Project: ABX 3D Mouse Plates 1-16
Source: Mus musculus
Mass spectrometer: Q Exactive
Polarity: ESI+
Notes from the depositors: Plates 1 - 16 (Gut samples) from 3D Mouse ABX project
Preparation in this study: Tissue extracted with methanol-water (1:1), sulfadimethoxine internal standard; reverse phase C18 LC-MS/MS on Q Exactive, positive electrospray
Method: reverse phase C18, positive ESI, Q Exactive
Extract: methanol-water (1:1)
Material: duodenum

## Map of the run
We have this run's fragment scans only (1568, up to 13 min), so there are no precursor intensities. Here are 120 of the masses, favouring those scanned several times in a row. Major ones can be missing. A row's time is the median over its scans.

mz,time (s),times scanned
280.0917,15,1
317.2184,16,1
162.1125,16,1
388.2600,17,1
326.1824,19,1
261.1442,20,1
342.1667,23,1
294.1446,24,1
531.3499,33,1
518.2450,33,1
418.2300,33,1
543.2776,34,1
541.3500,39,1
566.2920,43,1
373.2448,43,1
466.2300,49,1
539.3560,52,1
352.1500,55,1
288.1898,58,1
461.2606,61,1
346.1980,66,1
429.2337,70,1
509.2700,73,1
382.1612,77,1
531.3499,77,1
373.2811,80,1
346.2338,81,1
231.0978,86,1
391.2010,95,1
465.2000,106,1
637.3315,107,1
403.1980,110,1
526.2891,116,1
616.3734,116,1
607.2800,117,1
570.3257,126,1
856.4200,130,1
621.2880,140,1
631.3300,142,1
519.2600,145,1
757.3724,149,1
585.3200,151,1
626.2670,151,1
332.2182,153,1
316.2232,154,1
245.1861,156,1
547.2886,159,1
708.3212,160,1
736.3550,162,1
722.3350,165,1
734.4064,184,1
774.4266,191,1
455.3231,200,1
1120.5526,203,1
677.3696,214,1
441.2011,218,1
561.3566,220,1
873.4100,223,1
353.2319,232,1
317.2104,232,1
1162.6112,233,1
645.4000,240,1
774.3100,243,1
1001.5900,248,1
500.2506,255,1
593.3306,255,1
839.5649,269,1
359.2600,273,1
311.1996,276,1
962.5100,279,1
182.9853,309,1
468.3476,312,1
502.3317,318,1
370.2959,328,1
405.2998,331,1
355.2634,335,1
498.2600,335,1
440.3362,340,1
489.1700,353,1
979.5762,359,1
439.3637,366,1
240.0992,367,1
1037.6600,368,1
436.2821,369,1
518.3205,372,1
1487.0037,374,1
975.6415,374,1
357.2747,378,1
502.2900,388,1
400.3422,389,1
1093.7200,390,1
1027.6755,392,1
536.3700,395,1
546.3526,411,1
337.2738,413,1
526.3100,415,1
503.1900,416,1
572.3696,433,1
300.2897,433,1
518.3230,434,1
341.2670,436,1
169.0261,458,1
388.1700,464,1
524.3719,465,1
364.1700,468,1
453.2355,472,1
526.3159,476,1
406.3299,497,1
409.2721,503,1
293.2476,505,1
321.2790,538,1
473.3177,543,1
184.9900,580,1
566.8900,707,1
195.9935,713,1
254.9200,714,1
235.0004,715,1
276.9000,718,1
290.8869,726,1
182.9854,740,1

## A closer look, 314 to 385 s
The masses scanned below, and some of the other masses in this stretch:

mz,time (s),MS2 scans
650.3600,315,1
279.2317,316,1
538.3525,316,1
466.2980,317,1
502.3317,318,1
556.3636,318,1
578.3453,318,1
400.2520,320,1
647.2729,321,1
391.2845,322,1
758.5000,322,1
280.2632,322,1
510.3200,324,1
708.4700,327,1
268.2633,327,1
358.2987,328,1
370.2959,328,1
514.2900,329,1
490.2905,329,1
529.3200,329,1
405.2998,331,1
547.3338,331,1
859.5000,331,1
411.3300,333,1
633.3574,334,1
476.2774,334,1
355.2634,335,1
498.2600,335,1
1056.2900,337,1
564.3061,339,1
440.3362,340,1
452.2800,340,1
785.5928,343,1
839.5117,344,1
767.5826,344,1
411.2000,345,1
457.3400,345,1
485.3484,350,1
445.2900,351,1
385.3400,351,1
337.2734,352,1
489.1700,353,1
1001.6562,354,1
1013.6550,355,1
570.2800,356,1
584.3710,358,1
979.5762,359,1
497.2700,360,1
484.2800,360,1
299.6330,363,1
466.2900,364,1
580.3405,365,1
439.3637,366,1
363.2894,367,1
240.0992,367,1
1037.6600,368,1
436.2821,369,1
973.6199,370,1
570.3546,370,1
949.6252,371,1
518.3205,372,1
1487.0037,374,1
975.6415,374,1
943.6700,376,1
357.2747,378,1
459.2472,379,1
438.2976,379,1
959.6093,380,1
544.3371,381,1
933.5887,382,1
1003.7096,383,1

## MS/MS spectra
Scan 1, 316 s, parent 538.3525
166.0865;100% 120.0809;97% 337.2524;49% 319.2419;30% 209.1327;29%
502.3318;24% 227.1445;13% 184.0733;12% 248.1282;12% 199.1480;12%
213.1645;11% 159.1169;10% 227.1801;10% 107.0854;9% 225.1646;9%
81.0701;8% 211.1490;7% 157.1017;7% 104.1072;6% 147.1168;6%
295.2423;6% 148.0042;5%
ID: Peaks explained: 166.0865 C9H12NO2+, 120.0809 C8H10N+. Ion formula C33H48NO5+; adduct and structure open. (p = 1.00)

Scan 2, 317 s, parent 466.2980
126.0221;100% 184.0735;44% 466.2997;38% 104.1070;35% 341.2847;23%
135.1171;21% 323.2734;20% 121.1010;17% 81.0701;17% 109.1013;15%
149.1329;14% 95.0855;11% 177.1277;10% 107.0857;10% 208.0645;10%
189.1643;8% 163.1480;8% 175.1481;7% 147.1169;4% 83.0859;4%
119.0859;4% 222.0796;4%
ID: Assigned ions: 341.2847 C24H37O+, 323.2734 C24H35+, 135.1171 C10H15+, 126.0221 C2H8NO3S+, 121.1010 C9H13+, 104.1070 C5H14NO+. Formula only (level 4): ion C26H44NO4S+; adduct uncertain.

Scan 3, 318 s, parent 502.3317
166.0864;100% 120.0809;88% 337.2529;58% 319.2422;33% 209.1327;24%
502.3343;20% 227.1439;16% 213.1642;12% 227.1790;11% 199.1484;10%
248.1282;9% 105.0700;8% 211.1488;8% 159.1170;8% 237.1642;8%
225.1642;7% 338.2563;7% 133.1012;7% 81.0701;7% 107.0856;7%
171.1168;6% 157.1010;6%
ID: Fragment formulas: 337.2529 C24H33O+, 319.2422 C24H31+, 166.0864 C9H12NO2+, 120.0809 C8H10N+. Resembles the [M+H-2H2O]+ spectrum of Phe-DCA (CC(CCC(=O)NC(Cc1ccccc1)C(=O)O)C1CCC2C3CCC4CC(O)CCC4(C)C3CC(O)C12C, m/z 504.3472); the precursor differs by -H2. That gives C33H44NO3+. The formula is firmer than the structure.

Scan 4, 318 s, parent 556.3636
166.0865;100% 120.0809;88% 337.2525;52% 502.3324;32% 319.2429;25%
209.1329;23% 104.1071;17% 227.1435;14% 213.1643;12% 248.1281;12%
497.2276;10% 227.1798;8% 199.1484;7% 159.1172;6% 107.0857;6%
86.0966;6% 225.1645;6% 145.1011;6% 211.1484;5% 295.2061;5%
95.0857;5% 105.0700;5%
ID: Fragments: 337.2525 C24H33O+, 166.0865 C9H12NO2+, 120.0809 C8H10N+. Level 2: Phe-CA | C33H49NO6 | [M+H]+ | CC(CCC(=O)NC(Cc1ccccc1)C(=O)O)C1CCC2C3C(O)CC4CC(O)CCC4(C)C3CC(O)C12C

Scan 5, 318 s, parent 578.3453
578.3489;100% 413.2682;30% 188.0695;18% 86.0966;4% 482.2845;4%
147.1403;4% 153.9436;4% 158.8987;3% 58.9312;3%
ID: Appears at about the same time as scan 4, and the two masses fit one molecule, C33H49NO6, as [M+H]+ there and [M+Na]+ here. The ion is then C33H49NNaO6+.

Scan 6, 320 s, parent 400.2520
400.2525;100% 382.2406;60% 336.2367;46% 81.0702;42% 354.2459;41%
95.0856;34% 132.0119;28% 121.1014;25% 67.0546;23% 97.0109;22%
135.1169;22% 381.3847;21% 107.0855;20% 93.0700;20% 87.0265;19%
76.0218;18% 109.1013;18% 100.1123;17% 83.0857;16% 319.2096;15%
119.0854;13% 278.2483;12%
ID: Assigned ions: 382.2406 C21H36NO3S+, 336.2367 C20H34NOS+, 81.0702 C6H9+. Ion formula C21H38NO4S+; adduct and structure open. (p = 0.98)

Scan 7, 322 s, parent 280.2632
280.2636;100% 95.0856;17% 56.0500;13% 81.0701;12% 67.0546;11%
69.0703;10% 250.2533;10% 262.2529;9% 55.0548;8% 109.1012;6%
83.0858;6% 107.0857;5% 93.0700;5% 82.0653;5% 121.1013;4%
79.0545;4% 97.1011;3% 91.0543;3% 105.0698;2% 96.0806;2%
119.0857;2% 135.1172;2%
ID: Fragments: 95.0856 C7H11+, 81.0701 C6H9+, 56.0500 C3H6N+. Ion formula C18H34NO+; adduct and structure open. (p = 0.99)

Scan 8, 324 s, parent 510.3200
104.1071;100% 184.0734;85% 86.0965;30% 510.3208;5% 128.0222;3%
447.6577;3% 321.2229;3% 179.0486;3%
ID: Peaks explained: 184.0734 C5H15NO4P+, 104.1071 C5H14NO+, 86.0965 C5H12N+. Tentatively the lipid LPC 16:1;O (C24H48NO8P, [M+H]+). (p = 0.94)

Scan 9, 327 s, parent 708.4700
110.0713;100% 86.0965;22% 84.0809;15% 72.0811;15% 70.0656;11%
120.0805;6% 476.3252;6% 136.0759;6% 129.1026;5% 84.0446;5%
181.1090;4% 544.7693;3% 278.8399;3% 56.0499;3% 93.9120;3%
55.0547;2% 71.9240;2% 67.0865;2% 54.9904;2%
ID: Low-mass fragments fit 110.0713 C5H8N3+, 86.0965 C5H12N+, 84.0809 C5H10N+, 72.0811 C4H10N+, 70.0656 C4H8N+.

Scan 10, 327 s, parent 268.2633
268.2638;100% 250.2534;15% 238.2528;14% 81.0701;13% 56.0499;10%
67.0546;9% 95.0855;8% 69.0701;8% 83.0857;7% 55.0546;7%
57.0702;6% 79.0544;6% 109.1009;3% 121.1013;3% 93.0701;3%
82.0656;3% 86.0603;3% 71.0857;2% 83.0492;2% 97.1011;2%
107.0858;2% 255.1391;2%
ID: Fragments: 250.2534 C17H32N+, 238.2528 C16H32N+, 81.0701 C6H9+, 56.0499 C3H6N+. Ion formula C17H34NO+; adduct and structure open. (p = 1.00)

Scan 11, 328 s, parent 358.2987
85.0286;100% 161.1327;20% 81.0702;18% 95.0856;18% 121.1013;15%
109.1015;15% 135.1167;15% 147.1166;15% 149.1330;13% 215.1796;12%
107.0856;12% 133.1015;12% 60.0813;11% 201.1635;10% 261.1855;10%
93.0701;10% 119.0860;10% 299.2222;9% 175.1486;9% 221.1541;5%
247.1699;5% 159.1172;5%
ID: Low-mass fragments fit 121.1013 C9H13+, 109.1015 C8H13+, 95.0856 C7H11+, 85.0286 C4H5O2+, 81.0702 C6H9+.

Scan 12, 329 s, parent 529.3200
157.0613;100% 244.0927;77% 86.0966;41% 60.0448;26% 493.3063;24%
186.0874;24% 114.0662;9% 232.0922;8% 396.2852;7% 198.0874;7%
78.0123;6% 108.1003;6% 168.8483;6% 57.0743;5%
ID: Low-mass fragments fit 157.0613 C6H9N2O3+, 114.0662 C4H8N3O+, 86.0966 C5H12N+, 60.0448 C2H6NO+.

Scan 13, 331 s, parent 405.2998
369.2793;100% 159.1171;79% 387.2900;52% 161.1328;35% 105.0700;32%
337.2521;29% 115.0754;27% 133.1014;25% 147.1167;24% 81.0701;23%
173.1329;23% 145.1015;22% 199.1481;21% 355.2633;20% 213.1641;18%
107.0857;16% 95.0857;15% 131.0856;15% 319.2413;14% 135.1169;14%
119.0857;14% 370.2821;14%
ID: Precursor loses H2O to 387.2900, 2 H2O to 369.2793. Assigned product ions: 387.2900 C25H39O3+, 369.2793 C25H37O2+, 159.1171 C12H15+. Likely formula C25H40O4 ([M+H]+, ion C25H41O4+). (p = 0.96). Likely class: Steroids and steroid derivatives.
Structure candidates for C25H40O4 [M+H]+, most likely first:
  COC(=O)CCC(C)C1CCC2C3C(=O)CC4CC(O)CCC4(C)C3CCC12C, p=0.24
  COC(=O)CCC(C)C1CCC2C3CC(=O)C4CC(O)CCC4(C)C3CCC12C, p=0.08
  other, p=0.68

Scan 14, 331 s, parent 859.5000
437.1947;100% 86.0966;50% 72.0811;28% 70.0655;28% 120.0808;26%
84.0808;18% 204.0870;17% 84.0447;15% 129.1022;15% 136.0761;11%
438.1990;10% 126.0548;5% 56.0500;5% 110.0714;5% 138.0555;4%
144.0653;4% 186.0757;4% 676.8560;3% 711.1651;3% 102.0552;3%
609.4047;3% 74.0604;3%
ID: Low-mass fragments fit 120.0808 C8H10N+, 86.0966 C5H12N+, 84.0808 C5H10N+, 72.0811 C4H10N+, 70.0655 C4H8N+.

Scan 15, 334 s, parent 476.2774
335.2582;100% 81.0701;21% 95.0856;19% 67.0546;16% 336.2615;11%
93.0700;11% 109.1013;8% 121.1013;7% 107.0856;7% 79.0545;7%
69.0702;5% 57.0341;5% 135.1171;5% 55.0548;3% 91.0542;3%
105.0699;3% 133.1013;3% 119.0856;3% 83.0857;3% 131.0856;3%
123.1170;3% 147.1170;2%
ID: Peaks explained: 335.2582 C21H35O3+, 95.0856 C7H11+, 81.0701 C6H9+. [M+H]+ of LPE 18:3, C23H42NO7P (rule-based lipid annotation).

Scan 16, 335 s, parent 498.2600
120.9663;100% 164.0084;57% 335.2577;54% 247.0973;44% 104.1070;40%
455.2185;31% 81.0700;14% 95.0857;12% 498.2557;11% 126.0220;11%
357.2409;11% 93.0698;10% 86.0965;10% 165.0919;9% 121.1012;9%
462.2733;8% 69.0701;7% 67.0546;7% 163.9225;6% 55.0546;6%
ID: Comes out with scan 15, and together they fit one molecule, C23H42NO7P, as [M+H]+ there and [M+Na]+ here. That would make the ion C23H42NNaO7P+.

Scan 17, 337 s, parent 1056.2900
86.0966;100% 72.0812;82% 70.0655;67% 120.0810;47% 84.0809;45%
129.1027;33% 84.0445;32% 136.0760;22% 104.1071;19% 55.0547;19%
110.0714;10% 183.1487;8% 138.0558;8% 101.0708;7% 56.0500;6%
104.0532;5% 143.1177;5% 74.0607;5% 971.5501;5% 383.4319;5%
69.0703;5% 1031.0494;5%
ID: Low-mass fragments fit 120.0810 C8H10N+, 86.0966 C5H12N+, 84.0809 C5H10N+, 72.0812 C4H10N+, 70.0655 C4H8N+.

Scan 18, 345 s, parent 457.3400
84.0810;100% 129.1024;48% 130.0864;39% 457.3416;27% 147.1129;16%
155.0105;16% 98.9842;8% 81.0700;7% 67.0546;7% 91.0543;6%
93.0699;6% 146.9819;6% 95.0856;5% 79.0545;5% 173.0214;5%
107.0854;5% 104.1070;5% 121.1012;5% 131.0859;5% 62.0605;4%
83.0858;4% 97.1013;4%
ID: Fragments: 147.1129 C6H15N2O2+, 130.0864 C6H12NO2+, 91.0543 C7H7+, 84.0810 C5H10N+, 81.0700 C6H9+, 67.0546 C5H7+. Tentatively the lipid FA 22:6 amide of lysine (C28H44N2O3, [M+H]+). (p = 0.52)

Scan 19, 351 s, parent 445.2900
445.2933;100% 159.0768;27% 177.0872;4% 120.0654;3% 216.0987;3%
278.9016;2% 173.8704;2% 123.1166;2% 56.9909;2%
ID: Low-mass fragments fit 159.0768 C6H11N2O3+, 123.1166 C9H15+, 120.0654 C4H10NO3+. Candidate ion formulas, none certain: C22H41N2O7+, score 0.16.

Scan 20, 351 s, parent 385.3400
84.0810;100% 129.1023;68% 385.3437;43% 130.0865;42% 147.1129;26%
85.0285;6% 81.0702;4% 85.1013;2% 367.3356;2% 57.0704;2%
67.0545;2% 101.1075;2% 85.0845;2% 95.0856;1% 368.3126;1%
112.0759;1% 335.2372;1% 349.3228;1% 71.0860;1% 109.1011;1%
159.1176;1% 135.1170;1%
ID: Assigned product ions: 147.1129 C6H15N2O2+, 130.0865 C6H12NO2+, 84.0810 C5H10N+. Likely Lys-C16:0, CCCCCCCCCCCCCCCC(=O)NC(CCCCN)C(=O)O or a close isomer (C22H44N2O3, [M+H]+). (p = 0.76)

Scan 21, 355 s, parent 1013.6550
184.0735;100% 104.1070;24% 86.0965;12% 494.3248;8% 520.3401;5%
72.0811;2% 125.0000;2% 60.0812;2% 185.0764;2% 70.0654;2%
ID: Likely the lipid LPC 16:0 (C24H50NO7P, [2M+Na]+). This ion alone may not settle the call. (p = 0.77)

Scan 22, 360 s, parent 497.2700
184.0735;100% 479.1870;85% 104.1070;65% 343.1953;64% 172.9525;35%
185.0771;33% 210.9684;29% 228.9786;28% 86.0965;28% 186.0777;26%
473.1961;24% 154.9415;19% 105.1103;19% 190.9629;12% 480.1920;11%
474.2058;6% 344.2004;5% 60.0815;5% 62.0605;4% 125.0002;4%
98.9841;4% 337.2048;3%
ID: Low-mass fragments fit 104.1070 C5H14NO+, 86.0965 C5H12N+.

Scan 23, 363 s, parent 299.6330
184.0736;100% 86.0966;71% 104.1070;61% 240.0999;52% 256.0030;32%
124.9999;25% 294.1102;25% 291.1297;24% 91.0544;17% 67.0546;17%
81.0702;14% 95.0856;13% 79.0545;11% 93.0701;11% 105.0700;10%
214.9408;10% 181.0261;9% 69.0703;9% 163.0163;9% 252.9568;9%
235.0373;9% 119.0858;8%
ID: Low-mass fragments fit 95.0856 C7H11+, 91.0544 C7H7+, 86.0966 C5H12N+, 81.0702 C6H9+, 67.0546 C5H7+.

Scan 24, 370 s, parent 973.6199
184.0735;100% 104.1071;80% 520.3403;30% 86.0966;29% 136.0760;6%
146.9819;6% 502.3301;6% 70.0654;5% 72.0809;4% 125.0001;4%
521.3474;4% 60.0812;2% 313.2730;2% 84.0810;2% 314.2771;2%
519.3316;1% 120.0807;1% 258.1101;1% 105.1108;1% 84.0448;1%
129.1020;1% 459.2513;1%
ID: Low-mass fragments fit 136.0760 C8H10NO+, 104.1071 C5H14NO+, 86.0966 C5H12N+.

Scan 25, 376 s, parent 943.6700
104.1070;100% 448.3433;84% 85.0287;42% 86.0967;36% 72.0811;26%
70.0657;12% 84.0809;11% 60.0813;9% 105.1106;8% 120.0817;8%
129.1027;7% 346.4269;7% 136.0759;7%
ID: Low-mass fragments fit 104.1070 C5H14NO+, 86.0967 C5H12N+, 85.0287 C4H5O2+, 72.0811 C4H10N+, 70.0657 C4H8N+.

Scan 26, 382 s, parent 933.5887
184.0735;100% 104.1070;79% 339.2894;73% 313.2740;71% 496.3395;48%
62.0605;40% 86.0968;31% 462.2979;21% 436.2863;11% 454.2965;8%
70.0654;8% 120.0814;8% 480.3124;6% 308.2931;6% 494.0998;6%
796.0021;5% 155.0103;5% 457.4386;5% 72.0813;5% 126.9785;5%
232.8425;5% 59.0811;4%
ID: Low-mass fragments fit 120.0814 C8H10N+, 104.1070 C5H14NO+, 86.0968 C5H12N+, 70.0654 C4H8N+, 62.0605 C2H8NO+.

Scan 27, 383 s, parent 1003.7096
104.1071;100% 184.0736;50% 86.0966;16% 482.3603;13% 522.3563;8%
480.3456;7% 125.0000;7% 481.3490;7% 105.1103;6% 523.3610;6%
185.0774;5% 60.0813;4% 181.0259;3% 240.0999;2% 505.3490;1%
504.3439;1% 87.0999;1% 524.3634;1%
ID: Low-mass fragments fit 104.1071 C5H14NO+, 86.0966 C5H12N+.

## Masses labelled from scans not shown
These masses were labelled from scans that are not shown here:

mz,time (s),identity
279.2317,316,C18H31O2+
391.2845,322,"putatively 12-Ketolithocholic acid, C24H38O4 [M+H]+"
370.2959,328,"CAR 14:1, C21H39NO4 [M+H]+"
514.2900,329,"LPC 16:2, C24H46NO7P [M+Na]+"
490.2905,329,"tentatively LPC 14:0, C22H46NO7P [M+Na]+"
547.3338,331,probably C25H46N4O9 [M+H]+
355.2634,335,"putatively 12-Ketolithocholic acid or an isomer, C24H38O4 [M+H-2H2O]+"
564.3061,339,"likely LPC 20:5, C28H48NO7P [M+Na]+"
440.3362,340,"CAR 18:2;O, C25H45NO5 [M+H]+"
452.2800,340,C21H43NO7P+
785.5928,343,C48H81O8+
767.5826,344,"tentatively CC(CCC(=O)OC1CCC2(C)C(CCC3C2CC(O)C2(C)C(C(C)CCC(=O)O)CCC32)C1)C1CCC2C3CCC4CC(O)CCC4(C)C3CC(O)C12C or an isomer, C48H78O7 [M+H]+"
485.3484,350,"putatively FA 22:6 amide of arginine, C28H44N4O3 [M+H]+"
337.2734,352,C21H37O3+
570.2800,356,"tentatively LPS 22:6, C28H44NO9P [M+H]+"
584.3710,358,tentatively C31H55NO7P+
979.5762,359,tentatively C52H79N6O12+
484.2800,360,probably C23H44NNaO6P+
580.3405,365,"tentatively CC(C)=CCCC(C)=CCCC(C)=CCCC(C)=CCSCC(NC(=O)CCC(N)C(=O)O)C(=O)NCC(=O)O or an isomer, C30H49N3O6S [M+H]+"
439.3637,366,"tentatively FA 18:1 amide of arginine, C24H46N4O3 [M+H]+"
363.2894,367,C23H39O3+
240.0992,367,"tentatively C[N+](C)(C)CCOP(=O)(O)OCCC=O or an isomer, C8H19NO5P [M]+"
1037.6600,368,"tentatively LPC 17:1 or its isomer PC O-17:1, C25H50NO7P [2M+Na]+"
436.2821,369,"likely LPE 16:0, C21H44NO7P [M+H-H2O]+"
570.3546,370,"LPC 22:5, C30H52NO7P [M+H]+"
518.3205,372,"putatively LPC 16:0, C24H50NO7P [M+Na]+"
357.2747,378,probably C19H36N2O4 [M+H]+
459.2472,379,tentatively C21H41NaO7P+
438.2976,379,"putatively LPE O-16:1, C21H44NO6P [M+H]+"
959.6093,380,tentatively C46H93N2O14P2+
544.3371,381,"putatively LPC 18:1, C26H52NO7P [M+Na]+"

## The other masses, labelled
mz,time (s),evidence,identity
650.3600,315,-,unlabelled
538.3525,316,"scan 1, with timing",probably [M+H-H2O]+ of the molecule that gives 556.3636 (putatively Phe-CA)
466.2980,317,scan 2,C26H44NO4S+
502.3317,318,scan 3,C33H44NO3+
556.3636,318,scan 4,"putatively Phe-CA, C33H49NO6 [M+H]+"
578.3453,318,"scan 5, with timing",probably [M+Na]+ of the molecule that gives 556.3636 (putatively Phe-CA)
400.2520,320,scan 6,C21H38NO4S+
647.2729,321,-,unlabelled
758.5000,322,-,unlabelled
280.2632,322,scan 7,C18H34NO+
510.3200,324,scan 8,"tentatively LPC 16:1;O, C24H48NO8P [M+H]+"
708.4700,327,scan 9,unlabelled
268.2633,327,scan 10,C17H34NO+
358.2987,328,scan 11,unlabelled
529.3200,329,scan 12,unlabelled
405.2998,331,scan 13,probably C25H40O4 [M+H]+
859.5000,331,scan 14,unlabelled
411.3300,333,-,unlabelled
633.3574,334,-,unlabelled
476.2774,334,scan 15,"LPE 18:3, C23H42NO7P [M+H]+"
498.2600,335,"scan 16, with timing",probably [M+Na]+ of the molecule that gives 476.2774 (LPE 18:3)
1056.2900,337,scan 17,unlabelled
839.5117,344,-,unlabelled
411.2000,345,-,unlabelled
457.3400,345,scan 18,"tentatively FA 22:6 amide of lysine, C28H44N2O3 [M+H]+"
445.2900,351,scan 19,unlabelled
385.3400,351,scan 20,"likely Lys-C16:0 or an isomer, C22H44N2O3 [M+H]+"
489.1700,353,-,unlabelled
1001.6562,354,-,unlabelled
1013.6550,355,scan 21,"likely LPC 16:0, C24H50NO7P [2M+Na]+"
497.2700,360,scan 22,unlabelled
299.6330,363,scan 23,unlabelled
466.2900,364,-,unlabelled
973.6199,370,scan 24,unlabelled
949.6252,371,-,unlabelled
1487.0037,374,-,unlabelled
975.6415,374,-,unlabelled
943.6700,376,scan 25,unlabelled
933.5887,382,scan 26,unlabelled
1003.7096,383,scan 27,unlabelled

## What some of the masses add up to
- At 318 s, 3 masses probably come from one molecule, putatively Phe-CA (C33H49NO6): 556.3636 [M+H]+, 578.3453 [M+Na]+ and 538.3525 [M+H-H2O]+.
- At 334 s, 2 masses probably come from one molecule, LPE 18:3 (C23H42NO7P): 476.2774 [M+H]+ and 498.2600 [M+Na]+.